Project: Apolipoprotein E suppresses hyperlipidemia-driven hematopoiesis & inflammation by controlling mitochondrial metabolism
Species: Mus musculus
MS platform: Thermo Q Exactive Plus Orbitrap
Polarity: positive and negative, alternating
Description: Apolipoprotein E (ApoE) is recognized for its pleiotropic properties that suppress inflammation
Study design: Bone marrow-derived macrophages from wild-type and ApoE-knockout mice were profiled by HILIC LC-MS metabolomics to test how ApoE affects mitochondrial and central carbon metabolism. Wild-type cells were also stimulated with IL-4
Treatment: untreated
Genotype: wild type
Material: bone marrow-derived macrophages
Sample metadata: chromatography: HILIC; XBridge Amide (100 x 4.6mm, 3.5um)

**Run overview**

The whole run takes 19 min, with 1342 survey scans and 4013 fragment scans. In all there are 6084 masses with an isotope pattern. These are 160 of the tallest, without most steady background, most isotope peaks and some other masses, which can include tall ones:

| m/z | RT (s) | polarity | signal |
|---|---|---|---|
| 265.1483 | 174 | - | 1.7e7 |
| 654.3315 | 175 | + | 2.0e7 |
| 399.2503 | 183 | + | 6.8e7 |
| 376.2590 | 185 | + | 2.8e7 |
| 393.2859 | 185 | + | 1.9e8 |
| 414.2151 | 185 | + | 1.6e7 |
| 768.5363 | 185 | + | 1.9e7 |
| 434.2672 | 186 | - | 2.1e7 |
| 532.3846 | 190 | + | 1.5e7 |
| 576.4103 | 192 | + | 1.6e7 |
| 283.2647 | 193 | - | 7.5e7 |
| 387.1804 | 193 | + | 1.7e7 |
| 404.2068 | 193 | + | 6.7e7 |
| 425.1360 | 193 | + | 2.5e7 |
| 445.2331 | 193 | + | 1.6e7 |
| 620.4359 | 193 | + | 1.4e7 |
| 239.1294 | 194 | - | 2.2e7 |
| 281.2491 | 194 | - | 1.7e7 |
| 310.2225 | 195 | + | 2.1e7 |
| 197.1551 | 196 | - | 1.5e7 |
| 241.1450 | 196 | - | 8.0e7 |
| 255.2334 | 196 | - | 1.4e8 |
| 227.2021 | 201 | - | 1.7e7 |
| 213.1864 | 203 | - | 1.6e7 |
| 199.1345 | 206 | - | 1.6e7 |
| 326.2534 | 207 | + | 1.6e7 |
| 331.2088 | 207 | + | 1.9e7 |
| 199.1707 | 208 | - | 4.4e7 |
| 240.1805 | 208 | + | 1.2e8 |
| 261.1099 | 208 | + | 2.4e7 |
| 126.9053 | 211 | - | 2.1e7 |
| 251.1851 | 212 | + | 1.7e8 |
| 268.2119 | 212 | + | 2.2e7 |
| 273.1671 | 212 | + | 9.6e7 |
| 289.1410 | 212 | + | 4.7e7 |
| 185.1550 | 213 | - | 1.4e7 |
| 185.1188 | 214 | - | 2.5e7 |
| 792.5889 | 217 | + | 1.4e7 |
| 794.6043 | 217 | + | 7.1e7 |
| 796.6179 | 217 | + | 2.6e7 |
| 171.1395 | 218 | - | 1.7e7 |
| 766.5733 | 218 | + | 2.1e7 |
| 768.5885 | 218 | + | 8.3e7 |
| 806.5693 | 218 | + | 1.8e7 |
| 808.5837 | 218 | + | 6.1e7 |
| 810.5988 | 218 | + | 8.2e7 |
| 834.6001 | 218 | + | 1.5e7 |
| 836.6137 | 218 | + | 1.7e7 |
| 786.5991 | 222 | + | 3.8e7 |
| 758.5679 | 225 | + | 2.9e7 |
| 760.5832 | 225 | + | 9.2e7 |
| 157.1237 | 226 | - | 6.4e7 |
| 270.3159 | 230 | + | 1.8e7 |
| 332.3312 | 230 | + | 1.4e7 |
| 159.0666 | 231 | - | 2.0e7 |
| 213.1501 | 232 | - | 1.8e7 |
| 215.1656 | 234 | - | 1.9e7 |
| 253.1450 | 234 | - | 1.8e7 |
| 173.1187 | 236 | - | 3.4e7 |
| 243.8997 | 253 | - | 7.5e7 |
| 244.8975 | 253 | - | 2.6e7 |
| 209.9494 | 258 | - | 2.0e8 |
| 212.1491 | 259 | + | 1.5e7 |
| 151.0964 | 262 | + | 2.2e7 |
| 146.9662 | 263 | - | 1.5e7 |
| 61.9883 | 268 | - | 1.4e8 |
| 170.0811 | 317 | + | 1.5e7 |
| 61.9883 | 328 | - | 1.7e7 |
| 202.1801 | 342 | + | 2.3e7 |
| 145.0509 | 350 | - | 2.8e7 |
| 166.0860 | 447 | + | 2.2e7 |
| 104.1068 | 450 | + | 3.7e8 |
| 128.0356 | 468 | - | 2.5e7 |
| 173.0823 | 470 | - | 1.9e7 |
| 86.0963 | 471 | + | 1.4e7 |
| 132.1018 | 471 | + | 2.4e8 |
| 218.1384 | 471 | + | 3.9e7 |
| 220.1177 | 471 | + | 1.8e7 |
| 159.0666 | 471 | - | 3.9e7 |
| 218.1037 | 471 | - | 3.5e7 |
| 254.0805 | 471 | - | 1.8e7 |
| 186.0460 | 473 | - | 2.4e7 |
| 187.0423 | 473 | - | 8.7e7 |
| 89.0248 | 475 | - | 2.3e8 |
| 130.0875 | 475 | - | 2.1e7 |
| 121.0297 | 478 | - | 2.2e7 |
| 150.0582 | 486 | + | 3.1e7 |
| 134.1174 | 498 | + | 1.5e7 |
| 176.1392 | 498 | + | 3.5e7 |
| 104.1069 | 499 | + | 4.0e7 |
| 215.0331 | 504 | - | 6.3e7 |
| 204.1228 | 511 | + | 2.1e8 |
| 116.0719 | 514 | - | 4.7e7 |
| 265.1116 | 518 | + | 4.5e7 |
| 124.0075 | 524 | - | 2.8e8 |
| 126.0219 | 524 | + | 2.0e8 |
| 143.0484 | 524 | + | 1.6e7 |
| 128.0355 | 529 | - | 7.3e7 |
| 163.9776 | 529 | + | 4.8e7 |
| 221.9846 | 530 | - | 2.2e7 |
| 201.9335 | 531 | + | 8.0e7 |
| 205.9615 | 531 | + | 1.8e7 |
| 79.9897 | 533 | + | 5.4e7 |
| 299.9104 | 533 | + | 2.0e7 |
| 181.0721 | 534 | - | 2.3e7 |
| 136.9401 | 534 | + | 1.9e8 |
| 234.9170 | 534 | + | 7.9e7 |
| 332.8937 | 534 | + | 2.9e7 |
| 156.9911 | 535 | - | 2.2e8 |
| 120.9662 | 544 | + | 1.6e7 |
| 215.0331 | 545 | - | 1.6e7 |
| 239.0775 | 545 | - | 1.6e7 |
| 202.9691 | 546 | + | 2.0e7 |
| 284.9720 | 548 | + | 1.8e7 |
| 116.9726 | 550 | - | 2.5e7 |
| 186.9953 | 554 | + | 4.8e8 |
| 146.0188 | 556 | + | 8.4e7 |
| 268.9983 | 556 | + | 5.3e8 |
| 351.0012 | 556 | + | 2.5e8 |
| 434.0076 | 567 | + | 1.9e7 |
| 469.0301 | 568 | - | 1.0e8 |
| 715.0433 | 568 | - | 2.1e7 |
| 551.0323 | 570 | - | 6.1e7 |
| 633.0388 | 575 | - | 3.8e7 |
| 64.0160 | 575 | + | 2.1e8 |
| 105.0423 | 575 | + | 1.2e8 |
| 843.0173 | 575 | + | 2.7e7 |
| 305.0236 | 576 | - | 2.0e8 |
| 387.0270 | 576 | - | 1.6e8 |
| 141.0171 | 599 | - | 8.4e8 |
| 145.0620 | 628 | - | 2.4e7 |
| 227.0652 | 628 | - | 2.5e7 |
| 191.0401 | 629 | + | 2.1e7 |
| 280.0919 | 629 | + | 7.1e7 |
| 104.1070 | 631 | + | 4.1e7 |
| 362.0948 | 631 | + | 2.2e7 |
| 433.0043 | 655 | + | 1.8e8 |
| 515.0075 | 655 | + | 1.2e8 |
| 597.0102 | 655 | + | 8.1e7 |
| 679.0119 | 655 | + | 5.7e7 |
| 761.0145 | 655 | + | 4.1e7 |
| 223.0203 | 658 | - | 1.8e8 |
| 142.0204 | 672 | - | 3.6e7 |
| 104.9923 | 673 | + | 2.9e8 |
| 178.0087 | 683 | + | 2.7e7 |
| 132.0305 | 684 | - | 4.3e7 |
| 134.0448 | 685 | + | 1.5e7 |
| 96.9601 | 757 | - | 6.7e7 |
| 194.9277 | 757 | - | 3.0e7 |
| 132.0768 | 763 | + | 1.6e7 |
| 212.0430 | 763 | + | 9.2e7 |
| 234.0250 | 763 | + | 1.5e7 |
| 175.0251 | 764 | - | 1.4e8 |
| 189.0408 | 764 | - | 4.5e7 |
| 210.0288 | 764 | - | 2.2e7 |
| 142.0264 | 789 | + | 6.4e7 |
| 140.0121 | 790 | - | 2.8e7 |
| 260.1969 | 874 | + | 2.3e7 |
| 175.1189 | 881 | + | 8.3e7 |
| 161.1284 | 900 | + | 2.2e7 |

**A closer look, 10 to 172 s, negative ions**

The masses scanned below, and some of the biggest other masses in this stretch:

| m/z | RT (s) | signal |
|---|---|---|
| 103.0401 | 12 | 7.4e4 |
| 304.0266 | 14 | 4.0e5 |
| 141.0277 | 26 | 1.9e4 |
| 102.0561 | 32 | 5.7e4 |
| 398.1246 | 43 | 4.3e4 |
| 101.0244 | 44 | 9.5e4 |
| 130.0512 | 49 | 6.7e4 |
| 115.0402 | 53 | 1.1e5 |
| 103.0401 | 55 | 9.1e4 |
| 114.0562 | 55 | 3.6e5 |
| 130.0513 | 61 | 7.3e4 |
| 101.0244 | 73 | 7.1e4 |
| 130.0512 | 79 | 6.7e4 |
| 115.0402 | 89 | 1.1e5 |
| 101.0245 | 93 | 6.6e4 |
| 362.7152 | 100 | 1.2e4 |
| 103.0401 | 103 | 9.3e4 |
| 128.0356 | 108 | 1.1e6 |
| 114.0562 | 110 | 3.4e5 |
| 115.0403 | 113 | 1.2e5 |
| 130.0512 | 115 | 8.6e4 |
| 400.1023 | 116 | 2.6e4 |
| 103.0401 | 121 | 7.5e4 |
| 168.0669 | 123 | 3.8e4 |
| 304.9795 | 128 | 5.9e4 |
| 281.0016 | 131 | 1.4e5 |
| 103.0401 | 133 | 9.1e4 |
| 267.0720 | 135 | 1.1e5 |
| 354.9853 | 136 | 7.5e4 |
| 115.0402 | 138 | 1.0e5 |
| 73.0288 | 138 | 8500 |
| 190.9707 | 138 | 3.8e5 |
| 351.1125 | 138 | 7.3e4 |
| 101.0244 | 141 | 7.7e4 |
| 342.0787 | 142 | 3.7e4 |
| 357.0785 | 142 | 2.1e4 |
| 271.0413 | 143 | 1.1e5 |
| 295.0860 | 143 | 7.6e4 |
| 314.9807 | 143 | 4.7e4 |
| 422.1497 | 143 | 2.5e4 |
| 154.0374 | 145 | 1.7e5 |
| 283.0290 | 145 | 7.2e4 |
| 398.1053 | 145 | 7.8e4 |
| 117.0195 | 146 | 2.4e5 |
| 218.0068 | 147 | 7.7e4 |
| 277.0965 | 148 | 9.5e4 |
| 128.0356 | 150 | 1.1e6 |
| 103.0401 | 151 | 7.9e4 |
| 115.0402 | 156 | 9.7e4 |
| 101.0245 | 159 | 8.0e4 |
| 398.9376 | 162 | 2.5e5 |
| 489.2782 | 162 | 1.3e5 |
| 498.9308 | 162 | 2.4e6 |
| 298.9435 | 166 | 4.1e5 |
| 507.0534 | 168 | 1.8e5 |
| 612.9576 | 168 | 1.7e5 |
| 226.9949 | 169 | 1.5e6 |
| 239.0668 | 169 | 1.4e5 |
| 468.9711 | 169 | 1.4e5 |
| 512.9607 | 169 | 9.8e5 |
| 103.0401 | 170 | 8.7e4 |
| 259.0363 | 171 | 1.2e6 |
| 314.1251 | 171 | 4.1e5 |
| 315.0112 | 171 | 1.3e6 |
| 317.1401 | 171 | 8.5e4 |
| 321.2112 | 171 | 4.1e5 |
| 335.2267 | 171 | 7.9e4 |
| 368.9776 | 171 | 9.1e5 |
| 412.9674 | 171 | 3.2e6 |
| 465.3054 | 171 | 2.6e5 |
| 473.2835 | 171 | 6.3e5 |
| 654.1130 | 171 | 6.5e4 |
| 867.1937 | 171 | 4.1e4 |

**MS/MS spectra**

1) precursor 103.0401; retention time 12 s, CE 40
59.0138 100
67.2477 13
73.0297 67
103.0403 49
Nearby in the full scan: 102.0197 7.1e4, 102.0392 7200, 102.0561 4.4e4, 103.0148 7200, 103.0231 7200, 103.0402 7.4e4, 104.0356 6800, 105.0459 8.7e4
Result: Ion formula C4H7O3-; adduct and structure open.
Peak formulas, by exact mass: 59.0138: C2H3O2- (C2H4O lost); 73.0297: C3H5O2- (CH2O lost); 103.0403: precursor

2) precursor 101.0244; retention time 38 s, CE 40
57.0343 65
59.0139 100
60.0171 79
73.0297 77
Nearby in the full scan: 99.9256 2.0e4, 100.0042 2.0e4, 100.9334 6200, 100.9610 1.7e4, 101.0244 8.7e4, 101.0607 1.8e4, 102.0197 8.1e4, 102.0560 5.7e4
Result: Ion formula C4H5O3-; adduct and structure open.
Peak formulas, by exact mass: 57.0343: C3H5O- (CO2 lost); 59.0139: C2H3O2- (C2H2O lost); 73.0297: C3H5O2- (CO lost)

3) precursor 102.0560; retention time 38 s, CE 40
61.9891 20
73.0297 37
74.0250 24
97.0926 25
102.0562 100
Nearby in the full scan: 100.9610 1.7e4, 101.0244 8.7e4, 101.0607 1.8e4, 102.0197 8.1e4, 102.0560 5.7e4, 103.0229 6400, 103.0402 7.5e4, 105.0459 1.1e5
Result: Ion formula C4H8NO2-; adduct and structure open.
Peak formulas, by exact mass: 73.0297: C3H5O2- (CH3N lost); 74.0250: C2H4NO2- (C2H4 lost); 102.0562: precursor

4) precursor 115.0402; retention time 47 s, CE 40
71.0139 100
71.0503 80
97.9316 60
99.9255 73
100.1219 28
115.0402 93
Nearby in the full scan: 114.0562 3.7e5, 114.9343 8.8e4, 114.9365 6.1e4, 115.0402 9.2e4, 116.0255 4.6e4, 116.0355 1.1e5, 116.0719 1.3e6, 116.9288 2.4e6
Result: Ion formula C5H7O3-; adduct and structure open.
Peak formulas, by exact mass: 71.0139: C3H3O2- (C2H4O lost); 71.0503: C4H7O- (CO2 lost); 115.0402: precursor

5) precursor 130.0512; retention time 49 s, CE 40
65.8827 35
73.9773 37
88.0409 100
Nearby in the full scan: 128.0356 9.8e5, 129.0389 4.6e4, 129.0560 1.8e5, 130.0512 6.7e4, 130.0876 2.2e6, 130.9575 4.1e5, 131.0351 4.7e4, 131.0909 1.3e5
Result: Ion formula C5H8NO3-; adduct and structure open.
Peak formulas, by exact mass: 88.0409: C3H6NO2- (C2H2O lost)

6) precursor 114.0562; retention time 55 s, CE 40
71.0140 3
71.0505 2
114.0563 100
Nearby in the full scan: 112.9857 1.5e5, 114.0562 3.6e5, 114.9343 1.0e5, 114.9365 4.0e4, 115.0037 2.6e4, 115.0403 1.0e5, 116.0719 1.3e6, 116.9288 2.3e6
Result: Ion C5H8NO2-, likely [M-H]- of C5H9NO2; structure open.
Peak formulas, by exact mass: 71.0140: C3H3O2- (C2H5N lost); 71.0505: C4H7O- (HNCO lost); 114.0563: precursor

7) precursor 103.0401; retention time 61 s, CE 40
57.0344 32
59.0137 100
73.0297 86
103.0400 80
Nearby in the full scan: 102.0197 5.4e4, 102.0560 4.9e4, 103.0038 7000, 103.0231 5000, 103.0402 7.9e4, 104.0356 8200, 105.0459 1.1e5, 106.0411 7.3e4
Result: Ion formula C4H7O3-; adduct and structure open. Class: Organooxygen compounds.
Peak formulas, by exact mass: 57.0344: C3H5O- (CH2O2 lost); 59.0137: C2H3O2- (C2H4O lost); 73.0297: C3H5O2- (CH2O lost); 103.0400: precursor

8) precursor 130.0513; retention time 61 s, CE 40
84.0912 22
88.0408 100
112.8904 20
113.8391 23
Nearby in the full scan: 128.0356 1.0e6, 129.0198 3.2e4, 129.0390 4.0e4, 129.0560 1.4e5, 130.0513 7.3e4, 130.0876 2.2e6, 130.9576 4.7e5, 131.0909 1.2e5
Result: Ion formula C5H8NO3-; adduct and structure open.
Peak formulas, by exact mass: 88.0408: C3H6NO2- (C2H2O lost)

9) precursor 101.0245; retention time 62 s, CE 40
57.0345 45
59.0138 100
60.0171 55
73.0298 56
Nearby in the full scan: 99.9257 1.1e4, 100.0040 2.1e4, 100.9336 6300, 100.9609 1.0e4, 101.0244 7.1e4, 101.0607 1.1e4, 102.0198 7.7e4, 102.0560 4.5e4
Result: Ion formula C4H5O3-; adduct and structure open.
Peak formulas, by exact mass: 57.0345: C3H5O- (CO2 lost); 59.0138: C2H3O2- (C2H2O lost); 73.0298: C3H5O2- (CO lost)

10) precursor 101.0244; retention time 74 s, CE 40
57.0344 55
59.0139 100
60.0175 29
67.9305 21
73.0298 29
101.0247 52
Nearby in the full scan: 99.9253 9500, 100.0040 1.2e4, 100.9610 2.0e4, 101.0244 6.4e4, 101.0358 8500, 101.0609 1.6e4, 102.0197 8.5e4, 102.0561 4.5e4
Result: Ion formula C4H5O3-; adduct and structure open.
Peak formulas, by exact mass: 57.0344: C3H5O- (CO2 lost); 59.0139: C2H3O2- (C2H2O lost); 73.0298: C3H5O2- (CO lost); 101.0247: precursor

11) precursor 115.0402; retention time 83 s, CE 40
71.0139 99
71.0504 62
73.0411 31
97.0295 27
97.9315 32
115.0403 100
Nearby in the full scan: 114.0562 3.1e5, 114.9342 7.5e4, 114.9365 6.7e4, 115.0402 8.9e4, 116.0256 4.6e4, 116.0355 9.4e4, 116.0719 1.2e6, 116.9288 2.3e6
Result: Ion formula C5H7O3-; adduct and structure open.
Peak formulas, by exact mass: 71.0139: C3H3O2- (C2H4O lost); 71.0504: C4H7O- (CO2 lost); 97.0295: C5H5O2- (H2O lost); 115.0403: precursor

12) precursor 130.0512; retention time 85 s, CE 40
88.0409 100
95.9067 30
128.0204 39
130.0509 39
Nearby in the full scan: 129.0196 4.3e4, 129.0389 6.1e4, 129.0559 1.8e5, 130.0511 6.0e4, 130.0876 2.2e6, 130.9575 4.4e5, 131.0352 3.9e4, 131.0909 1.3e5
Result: Ion formula C5H8NO3-; adduct and structure open. Class: Carboxylic acids and derivatives.
Peak formulas, by exact mass: 88.0409: C3H6NO2- (C2H2O lost); 130.0509: precursor

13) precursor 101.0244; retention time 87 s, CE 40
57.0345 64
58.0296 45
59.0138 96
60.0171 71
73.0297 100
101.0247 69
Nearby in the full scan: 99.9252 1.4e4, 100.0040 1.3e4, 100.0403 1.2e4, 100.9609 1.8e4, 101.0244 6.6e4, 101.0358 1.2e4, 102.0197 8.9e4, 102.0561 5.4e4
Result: Ion formula C4H5O3-; adduct and structure open.
Peak formulas, by exact mass: 57.0345: C3H5O- (CO2 lost); 59.0138: C2H3O2- (C2H2O lost); 73.0297: C3H5O2- (CO lost); 101.0247: precursor

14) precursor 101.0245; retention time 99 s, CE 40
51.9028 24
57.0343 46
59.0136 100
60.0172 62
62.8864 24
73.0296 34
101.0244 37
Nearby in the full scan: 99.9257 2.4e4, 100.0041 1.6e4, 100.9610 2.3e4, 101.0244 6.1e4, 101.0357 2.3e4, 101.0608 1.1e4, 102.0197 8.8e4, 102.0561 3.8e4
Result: Ion formula C4H5O3-; adduct and structure open.
Peak formulas, by exact mass: 57.0343: C3H5O- (CO2 lost); 59.0136: C2H3O2- (C2H2O lost); 73.0296: C3H5O2- (CO lost); 101.0244: precursor

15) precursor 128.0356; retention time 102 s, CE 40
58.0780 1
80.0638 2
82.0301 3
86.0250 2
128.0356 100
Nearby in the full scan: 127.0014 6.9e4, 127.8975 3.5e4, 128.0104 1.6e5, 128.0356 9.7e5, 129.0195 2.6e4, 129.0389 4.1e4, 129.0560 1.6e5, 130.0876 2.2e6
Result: Ion formula C5H6NO3-; adduct and structure open.
Peak formulas, by exact mass: 82.0301: C4H4NO- (CH2O2 lost); 86.0250: C3H4NO2- (C2H2O lost); 128.0356: precursor

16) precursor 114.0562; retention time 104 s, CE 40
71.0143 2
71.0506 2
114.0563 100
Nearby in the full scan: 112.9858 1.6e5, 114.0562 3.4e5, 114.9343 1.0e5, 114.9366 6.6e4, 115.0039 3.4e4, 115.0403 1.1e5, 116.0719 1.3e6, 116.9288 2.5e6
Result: Ion C5H8NO2-, likely [M-H]- of C5H9NO2; structure open.
Peak formulas, by exact mass: 71.0143: C3H3O2- (C2H5N lost); 71.0506: C4H7O- (HNCO lost); 114.0563: precursor

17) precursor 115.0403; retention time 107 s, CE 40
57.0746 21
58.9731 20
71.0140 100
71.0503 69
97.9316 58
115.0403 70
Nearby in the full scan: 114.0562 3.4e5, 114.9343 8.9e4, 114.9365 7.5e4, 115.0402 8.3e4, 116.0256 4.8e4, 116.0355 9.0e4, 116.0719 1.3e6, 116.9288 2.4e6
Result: Ion formula C5H7O3-; adduct and structure open.
Peak formulas, by exact mass: 71.0140: C3H3O2- (C2H4O lost); 71.0503: C4H7O- (CO2 lost); 115.0403: precursor

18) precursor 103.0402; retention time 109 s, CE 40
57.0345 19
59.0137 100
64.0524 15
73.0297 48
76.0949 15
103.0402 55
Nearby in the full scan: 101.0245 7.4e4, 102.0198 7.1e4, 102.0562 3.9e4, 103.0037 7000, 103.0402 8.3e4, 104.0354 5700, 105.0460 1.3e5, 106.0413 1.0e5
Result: Ion formula C4H7O3-; adduct and structure open.
Peak formulas, by exact mass: 57.0345: C3H5O- (CH2O2 lost); 59.0137: C2H3O2- (C2H4O lost); 73.0297: C3H5O2- (CH2O lost); 103.0402: precursor

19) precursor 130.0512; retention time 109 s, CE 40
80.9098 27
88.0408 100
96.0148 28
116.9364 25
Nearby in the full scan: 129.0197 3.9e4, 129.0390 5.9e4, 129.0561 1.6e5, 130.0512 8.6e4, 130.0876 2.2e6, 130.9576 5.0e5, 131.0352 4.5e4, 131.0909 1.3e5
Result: Ion formula C5H8NO3-; adduct and structure open.
Peak formulas, by exact mass: 88.0408: C3H6NO2- (C2H2O lost)

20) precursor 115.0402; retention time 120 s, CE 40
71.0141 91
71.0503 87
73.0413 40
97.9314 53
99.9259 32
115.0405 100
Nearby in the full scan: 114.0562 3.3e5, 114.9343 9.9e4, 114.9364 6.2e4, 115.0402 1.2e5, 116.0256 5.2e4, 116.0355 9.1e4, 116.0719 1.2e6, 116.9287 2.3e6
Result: Ion formula C5H7O3-; adduct and structure open.
Peak formulas, by exact mass: 71.0141: C3H3O2- (C2H4O lost); 71.0503: C4H7O- (CO2 lost); 115.0405: precursor

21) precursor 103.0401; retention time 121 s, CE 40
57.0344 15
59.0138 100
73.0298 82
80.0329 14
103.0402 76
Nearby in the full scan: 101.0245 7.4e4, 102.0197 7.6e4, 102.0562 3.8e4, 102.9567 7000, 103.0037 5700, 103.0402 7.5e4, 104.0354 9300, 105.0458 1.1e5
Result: Ion formula C4H7O3-; adduct and structure open. Class: Organooxygen compounds.
Peak formulas, by exact mass: 57.0344: C3H5O- (CH2O2 lost); 59.0138: C2H3O2- (C2H4O lost); 73.0298: C3H5O2- (CH2O lost); 103.0402: precursor

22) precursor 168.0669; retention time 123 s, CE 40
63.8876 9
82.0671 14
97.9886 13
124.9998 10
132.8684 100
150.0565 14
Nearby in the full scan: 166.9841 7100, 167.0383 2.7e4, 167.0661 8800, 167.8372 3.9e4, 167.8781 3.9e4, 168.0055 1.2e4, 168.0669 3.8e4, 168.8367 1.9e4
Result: Best ion formula, uncertain: C8H10NO3-. This spectrum alone may not be enough to confirm it. Some main peaks are unassigned, so the spectrum may be mixed. The spectrum may be mixed.

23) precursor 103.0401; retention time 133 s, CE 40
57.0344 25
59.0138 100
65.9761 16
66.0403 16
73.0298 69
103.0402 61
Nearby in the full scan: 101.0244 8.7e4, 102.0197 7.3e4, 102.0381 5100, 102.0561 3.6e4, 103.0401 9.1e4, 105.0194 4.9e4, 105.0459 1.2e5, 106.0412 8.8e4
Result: Ion formula C4H7O3-; adduct and structure open. Class: Organooxygen compounds.
Peak formulas, by exact mass: 57.0344: C3H5O- (CH2O2 lost); 59.0138: C2H3O2- (C2H4O lost); 73.0298: C3H5O2- (CH2O lost); 103.0402: precursor

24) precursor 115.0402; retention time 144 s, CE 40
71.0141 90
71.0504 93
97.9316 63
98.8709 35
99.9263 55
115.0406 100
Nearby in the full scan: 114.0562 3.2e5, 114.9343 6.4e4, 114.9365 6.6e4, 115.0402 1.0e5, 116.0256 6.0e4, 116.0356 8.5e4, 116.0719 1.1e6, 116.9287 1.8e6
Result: Ion formula C5H7O3-; adduct and structure open.
Peak formulas, by exact mass: 71.0141: C3H3O2- (C2H4O lost); 71.0504: C4H7O- (CO2 lost); 115.0406: precursor

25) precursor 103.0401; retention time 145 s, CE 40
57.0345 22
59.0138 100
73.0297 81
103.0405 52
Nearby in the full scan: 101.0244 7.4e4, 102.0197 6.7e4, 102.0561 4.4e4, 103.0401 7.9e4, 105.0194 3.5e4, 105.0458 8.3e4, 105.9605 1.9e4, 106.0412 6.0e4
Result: Ion formula C4H7O3-; adduct and structure open.
Peak formulas, by exact mass: 57.0345: C3H5O- (CH2O2 lost); 59.0138: C2H3O2- (C2H4O lost); 73.0297: C3H5O2- (CH2O lost); 103.0405: precursor

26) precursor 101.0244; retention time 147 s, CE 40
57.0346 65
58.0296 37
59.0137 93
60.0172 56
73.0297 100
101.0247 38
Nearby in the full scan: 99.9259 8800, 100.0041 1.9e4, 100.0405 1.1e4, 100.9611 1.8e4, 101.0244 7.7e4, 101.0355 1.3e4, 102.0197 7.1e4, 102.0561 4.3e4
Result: Ion formula C4H5O3-; adduct and structure open.
Peak formulas, by exact mass: 57.0346: C3H5O- (CO2 lost); 59.0137: C2H3O2- (C2H2O lost); 73.0297: C3H5O2- (CO lost); 101.0247: precursor

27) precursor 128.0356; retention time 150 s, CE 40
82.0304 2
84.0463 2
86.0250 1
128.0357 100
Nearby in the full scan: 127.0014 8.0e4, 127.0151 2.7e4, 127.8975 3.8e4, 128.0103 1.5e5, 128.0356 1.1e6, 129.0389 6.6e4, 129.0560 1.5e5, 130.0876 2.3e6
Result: Ion formula C5H6NO3-; adduct and structure open. Class: Carboxylic acids and derivatives.
Peak formulas, by exact mass: 82.0304: C4H4NO- (CH2O2 lost); 84.0463: C4H6NO- (CO2 lost); 86.0250: C3H4NO2- (C2H2O lost); 128.0357: precursor

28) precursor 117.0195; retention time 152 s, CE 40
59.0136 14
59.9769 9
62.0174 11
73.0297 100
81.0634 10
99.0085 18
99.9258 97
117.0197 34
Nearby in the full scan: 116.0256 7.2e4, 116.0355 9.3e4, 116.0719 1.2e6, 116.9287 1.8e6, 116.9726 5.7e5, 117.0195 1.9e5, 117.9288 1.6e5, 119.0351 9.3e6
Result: Ion formula C4H5O4-; adduct and structure open.
Peak formulas, by exact mass: 59.0136: C2H3O2- (C2H2O2 lost); 73.0297: C3H5O2- (CO2 lost); 99.0085: C4H3O3- (H2O lost); 117.0197: precursor

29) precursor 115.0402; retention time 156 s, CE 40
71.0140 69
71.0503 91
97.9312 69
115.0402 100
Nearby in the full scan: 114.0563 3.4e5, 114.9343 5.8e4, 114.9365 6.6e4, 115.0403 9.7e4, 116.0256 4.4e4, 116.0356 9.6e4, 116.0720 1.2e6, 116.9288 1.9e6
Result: Ion formula C5H7O3-; adduct and structure open.
Peak formulas, by exact mass: 71.0140: C3H3O2- (C2H4O lost); 71.0503: C4H7O- (CO2 lost); 115.0402: precursor

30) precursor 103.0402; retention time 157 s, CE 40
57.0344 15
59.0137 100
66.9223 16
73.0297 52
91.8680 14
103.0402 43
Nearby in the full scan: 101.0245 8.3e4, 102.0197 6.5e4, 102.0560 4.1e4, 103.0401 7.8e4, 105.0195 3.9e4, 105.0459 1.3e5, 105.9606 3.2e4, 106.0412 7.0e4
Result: Ion formula C4H7O3-; adduct and structure open.
Peak formulas, by exact mass: 57.0344: C3H5O- (CH2O2 lost); 59.0137: C2H3O2- (C2H4O lost); 73.0297: C3H5O2- (CH2O lost); 103.0402: precursor

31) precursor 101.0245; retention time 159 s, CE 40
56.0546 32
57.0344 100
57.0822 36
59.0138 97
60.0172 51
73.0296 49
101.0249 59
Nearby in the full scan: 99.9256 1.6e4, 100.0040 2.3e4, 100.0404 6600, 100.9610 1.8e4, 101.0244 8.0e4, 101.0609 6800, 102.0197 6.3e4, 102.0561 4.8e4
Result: Ion formula C4H5O3-; adduct and structure open.
Peak formulas, by exact mass: 57.0344: C3H5O- (CO2 lost); 59.0138: C2H3O2- (C2H2O lost); 73.0296: C3H5O2- (CO lost); 101.0249: precursor

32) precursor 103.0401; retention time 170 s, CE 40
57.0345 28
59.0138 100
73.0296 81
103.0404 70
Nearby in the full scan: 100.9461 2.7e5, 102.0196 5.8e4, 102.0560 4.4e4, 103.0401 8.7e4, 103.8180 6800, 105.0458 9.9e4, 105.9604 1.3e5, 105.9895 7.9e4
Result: Ion formula C4H7O3-; adduct and structure open.
Peak formulas, by exact mass: 57.0345: C3H5O- (CH2O2 lost); 59.0138: C2H3O2- (C2H4O lost); 73.0296: C3H5O2- (CH2O lost); 103.0404: precursor

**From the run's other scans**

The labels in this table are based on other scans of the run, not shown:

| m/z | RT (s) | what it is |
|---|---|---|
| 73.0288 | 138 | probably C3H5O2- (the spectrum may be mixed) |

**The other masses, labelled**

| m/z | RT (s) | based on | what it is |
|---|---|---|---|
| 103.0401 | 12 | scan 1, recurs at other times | C4H7O3- (perhaps background, or a peak's tail) |
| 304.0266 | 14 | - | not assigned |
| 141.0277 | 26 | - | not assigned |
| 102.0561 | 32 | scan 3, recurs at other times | C4H8NO2- (perhaps background, or a peak's tail) |
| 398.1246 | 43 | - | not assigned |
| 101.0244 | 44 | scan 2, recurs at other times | C4H5O3- (perhaps background, or a peak's tail) |
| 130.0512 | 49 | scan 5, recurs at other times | C5H8NO3- (perhaps background, or a peak's tail) |
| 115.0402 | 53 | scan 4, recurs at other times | C5H7O3- (perhaps background, or a peak's tail) |
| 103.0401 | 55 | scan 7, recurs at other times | C4H7O3- (perhaps background, or a peak's tail) |
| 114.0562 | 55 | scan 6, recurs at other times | probably C5H9NO2 [M-H]- (perhaps background, or a peak's tail) |
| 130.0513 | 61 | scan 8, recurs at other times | C5H8NO3- (perhaps background, or a peak's tail) |
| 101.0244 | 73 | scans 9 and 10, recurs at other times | C4H5O3- (perhaps background, or a peak's tail) |
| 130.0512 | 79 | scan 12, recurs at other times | C5H8NO3- (perhaps background, or a peak's tail) |
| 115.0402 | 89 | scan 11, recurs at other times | C5H7O3- (perhaps background, or a peak's tail) |
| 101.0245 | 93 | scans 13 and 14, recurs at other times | C4H5O3- (perhaps background, or a peak's tail) |
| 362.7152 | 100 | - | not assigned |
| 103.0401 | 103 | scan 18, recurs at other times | C4H7O3- (perhaps background, or a peak's tail) |
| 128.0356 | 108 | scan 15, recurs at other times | C5H6NO3- (perhaps background, or a peak's tail) |
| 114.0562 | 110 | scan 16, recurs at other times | probably C5H9NO2 [M-H]- (perhaps background, or a peak's tail) |
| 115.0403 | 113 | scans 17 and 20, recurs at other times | C5H7O3- (perhaps background, or a peak's tail) |
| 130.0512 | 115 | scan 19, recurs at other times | C5H8NO3- (perhaps background, or a peak's tail) |
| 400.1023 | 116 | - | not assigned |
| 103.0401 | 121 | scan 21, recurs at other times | C4H7O3- (perhaps background, or a peak's tail) |
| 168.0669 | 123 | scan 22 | tentatively C8H10NO3- (the spectrum may be mixed) |
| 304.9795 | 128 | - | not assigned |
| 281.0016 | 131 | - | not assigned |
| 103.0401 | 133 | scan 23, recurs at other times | C4H7O3- (perhaps background, or a peak's tail) |
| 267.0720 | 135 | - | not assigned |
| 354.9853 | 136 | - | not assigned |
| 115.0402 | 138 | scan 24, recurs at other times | C5H7O3- (perhaps background, or a peak's tail) |
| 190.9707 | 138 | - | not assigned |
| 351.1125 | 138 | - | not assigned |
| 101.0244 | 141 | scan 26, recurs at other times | C4H5O3- (perhaps background, or a peak's tail) |
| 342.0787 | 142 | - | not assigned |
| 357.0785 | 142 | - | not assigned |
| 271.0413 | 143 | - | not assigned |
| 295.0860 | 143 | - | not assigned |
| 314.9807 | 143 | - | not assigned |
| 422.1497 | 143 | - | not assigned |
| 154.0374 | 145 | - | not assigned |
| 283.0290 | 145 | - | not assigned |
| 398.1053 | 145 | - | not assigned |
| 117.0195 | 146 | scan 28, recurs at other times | C4H5O4- (perhaps background, or a peak's tail) |
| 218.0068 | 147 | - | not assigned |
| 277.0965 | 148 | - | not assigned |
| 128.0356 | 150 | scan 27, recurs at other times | C5H6NO3- (perhaps background, or a peak's tail) |
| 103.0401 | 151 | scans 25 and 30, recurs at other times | C4H7O3- (perhaps background, or a peak's tail) |
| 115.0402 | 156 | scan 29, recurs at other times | C5H7O3- (perhaps background, or a peak's tail) |
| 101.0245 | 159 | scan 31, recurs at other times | C4H5O3- (perhaps background, or a peak's tail) |
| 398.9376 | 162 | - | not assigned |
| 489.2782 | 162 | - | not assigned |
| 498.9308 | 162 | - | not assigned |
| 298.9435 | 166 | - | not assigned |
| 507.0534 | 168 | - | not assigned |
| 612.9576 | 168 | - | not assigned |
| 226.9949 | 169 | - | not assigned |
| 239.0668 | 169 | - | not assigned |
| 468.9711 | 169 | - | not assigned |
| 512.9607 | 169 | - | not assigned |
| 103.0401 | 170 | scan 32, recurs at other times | C4H7O3- (perhaps background, or a peak's tail) |
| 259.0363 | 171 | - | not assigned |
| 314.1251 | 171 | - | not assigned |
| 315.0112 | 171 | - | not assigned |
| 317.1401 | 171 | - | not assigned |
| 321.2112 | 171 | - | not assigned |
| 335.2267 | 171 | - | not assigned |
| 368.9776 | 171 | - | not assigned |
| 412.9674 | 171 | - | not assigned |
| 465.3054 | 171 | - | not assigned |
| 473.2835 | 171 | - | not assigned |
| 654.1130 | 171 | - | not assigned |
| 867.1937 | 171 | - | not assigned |